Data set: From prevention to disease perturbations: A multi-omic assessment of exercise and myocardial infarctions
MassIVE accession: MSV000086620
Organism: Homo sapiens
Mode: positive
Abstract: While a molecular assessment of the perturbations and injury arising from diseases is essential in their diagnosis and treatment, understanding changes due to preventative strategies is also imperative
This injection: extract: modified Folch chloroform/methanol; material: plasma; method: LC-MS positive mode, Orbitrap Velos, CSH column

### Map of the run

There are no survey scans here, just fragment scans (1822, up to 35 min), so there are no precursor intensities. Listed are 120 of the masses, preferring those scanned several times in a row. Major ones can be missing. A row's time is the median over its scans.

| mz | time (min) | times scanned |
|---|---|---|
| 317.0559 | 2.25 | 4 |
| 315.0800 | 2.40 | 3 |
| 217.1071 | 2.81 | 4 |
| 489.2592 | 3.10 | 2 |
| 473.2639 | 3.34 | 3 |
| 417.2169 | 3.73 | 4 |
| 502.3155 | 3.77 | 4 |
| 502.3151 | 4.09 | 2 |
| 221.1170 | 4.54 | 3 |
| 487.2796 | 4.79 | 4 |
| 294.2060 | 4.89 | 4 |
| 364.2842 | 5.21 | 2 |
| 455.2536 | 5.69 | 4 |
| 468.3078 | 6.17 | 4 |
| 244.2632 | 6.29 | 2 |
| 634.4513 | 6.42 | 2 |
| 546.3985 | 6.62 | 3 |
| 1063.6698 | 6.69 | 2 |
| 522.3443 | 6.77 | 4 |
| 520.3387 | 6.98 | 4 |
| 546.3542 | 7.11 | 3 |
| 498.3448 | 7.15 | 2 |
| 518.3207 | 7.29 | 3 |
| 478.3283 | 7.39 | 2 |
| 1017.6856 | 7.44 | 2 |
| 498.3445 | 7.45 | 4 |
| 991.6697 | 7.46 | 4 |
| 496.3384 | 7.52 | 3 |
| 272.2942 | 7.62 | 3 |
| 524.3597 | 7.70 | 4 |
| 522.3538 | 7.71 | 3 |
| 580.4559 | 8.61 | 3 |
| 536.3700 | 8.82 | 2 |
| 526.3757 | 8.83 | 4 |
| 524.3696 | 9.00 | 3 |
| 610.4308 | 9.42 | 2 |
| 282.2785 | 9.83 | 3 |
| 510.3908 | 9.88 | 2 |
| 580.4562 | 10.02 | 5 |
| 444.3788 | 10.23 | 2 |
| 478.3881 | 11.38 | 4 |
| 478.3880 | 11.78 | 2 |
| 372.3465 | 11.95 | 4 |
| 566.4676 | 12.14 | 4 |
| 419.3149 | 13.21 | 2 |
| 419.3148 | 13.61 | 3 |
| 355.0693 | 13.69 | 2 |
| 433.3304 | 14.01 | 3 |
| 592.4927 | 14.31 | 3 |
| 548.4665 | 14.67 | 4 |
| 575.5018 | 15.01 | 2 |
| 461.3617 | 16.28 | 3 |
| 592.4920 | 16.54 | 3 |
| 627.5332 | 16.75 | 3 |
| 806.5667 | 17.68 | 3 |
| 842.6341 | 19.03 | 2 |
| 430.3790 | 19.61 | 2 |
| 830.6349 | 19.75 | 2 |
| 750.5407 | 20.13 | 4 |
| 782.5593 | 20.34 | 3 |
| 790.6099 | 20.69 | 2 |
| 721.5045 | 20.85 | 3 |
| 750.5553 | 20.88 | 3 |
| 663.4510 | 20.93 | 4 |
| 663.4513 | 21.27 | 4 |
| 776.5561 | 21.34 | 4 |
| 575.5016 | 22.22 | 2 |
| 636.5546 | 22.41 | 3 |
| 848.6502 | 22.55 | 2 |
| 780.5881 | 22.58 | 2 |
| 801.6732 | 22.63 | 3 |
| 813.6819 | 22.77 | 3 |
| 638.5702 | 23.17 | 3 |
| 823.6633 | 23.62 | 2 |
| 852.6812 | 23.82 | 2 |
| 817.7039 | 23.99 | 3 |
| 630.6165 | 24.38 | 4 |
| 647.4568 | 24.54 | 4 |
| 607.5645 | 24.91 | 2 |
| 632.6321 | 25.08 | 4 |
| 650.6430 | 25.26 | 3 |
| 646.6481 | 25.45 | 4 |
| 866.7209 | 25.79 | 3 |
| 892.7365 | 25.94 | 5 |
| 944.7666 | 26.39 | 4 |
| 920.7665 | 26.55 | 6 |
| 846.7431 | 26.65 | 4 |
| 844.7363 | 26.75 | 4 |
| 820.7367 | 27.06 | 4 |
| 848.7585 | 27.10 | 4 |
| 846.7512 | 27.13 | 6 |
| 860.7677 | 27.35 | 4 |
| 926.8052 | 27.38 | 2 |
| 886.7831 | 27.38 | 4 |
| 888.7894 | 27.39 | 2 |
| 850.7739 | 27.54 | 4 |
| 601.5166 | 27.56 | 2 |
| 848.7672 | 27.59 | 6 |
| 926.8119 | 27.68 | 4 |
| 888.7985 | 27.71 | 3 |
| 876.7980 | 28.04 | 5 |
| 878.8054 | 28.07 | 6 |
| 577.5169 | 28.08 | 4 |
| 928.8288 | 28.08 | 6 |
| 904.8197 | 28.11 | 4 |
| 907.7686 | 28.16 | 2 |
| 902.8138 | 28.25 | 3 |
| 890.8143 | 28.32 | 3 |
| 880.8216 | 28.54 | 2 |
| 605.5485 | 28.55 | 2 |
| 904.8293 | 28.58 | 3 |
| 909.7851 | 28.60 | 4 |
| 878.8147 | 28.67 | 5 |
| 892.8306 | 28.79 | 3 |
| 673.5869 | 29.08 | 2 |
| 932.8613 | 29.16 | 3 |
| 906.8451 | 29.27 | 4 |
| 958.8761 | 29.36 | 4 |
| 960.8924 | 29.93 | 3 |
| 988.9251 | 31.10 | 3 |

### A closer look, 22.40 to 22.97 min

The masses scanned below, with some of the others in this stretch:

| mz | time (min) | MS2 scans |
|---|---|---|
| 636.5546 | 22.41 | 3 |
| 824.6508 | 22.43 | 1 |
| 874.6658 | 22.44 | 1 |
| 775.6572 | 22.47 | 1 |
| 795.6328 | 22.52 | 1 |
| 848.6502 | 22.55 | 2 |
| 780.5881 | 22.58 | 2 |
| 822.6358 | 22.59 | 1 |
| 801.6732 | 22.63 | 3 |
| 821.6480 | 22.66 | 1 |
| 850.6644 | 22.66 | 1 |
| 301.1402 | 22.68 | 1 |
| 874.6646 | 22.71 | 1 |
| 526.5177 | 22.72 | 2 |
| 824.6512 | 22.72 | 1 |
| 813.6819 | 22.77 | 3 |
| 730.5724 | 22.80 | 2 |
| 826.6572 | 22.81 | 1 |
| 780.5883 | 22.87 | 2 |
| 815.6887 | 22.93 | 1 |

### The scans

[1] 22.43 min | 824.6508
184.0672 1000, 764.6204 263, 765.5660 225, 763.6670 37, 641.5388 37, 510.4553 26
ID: Composition C48H91NO7P+; not identified further. Some main peaks are unassigned, so the spectrum may be mixed.

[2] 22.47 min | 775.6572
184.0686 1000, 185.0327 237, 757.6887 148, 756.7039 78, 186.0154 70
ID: Composition C44H90N2O6P+; not identified further. What was isolated is the M+2 isotope of that ion.

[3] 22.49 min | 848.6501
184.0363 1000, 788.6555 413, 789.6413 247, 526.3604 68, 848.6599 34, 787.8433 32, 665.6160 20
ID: Ion C50H91NO7P+, likely [M+H]+ of C50H90NO7P; structure open. A better scan would help confirm this.
Assigned peaks: m/z 184.0363 C4H11NO5P+; m/z 789.6413 C48H88NO5P+•; m/z 848.6599 C50H91NO7P+ precursor

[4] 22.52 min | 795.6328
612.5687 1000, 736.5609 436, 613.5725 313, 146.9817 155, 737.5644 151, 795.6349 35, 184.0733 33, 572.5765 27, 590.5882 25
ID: Ion C44H89N2NaO6P+, likely [M+Na]+ of C44H89N2O6P; structure open. Likely class: Sphingolipids.
Assigned peaks: m/z 146.9817 C2H5NaO4P+; m/z 736.5609 C41H80NNaO6P+ (loss of C3H9N); m/z 795.6349 C44H89N2NaO6P+ precursor

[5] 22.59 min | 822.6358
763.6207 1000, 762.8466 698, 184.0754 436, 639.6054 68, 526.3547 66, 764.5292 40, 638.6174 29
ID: Ion C48H89NO7P+, likely [M+H]+ of C48H88NO7P; structure open.
Assigned peaks: m/z 184.0754 C12H10NO+; m/z 639.6054 C44H79O2+; m/z 763.6207 C46H86NO5P+•

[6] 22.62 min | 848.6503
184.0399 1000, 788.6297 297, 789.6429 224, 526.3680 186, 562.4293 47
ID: Ion C50H91NO7P+, likely [M+H]+ of C50H90NO7P; structure open. A better scan would help confirm this.
Assigned peaks: m/z 184.0399 C11H6NO2+; m/z 788.6297 C48H87NO5P+ (loss of C2H4O2)

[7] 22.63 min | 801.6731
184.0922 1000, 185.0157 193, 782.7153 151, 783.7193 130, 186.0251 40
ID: Ion formula probably C46H92N2O6P+. What was isolated is the M+2 isotope of that ion.

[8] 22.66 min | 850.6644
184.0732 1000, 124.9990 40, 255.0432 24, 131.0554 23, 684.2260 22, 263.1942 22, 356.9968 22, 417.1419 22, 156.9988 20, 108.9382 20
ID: Lipid: PC O-42:5 (C50H92NO7P, [M+H]+).
Assigned peaks: m/z 184.0732 C5H15NO4P+

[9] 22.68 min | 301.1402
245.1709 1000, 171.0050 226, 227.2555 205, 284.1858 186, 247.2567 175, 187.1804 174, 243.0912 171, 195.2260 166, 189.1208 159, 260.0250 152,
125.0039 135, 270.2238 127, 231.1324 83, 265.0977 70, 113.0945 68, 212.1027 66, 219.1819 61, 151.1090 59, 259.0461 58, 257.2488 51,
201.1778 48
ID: Ion formula probably C16H22NaO4+. A better scan would help confirm this.

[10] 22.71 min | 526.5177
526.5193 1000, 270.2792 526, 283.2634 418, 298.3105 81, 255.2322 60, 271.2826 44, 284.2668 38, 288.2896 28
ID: Composition C33H68NO3+; not identified further. A better scan would help confirm this.
Assigned peaks: m/z 255.2322 C16H31O2+; m/z 270.2792 C17H36NO+; m/z 283.2634 C18H35O2+; m/z 288.2896 C17H38NO2+; m/z 298.3105 C19H40NO+; m/z 526.5193 C33H68NO3+ precursor

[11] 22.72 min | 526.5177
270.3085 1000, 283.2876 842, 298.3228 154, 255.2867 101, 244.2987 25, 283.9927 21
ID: Ion formula probably C33H68NO3+.

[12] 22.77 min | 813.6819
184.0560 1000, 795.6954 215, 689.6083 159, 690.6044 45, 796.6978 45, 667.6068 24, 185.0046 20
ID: Ion formula probably C47H94N2O6P+. A better scan would help confirm this. Some main peaks are unassigned, so the spectrum may be mixed.

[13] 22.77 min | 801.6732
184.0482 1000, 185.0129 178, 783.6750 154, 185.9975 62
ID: Ion formula probably C54H89O4+. Some main peaks are unassigned, so the spectrum may be mixed.

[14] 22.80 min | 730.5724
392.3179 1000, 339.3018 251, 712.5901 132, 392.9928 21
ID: Composition C41H81NO7P+; not identified further. A better scan would help confirm this.

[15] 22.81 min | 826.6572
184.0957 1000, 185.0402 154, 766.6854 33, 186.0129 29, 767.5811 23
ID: Likely the lipid PC O-40:4 (C48H90NO7P, [M+H]+). What was isolated is the M+2 isotope of that ion.

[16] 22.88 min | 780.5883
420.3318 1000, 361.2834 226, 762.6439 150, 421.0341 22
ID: Ion formula probably C45H83NO7P+.

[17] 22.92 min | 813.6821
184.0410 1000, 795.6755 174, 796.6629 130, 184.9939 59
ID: Ion formula probably C47H94N2O6P+. A better scan would help confirm this.

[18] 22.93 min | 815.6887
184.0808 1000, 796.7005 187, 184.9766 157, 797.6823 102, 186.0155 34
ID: Ion formula probably C47H94N2O6P+. What was isolated is the M+2 isotope of that ion.

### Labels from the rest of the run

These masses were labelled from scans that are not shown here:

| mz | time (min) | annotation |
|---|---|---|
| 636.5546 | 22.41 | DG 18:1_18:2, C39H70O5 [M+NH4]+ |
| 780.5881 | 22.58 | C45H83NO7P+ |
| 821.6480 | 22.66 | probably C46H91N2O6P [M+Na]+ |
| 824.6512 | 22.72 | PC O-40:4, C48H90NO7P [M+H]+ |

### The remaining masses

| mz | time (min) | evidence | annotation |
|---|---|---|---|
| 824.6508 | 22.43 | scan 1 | probably C48H91NO7P+ (the spectrum may be mixed) |
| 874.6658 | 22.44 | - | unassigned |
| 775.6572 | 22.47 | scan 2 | perhaps an isotope peak of C44H90N2O6P+ |
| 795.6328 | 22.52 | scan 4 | probably C44H89N2O6P [M+Na]+ |
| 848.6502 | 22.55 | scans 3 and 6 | probably C50H90NO7P [M+H]+ |
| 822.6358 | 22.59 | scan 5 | probably C48H88NO7P [M+H]+ |
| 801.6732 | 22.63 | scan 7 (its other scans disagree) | perhaps an isotope peak of C46H92N2O6P+ |
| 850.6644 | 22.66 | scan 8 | PC O-42:5, C50H92NO7P [M+H]+ |
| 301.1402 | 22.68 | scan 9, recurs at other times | tentatively C16H22NaO4+ (perhaps background, or a peak's tail) |
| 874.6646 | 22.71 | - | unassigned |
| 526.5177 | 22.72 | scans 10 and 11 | probably C33H68NO3+ |
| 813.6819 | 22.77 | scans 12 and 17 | tentatively C47H94N2O6P+ (the spectrum may be mixed) |
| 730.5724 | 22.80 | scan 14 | probably C41H81NO7P+ |
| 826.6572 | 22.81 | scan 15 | perhaps an isotope peak of C48H91NO7P+ |
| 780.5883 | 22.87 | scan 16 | tentatively C45H83NO7P+ |
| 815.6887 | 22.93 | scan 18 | perhaps an isotope peak of C47H94N2O6P+ |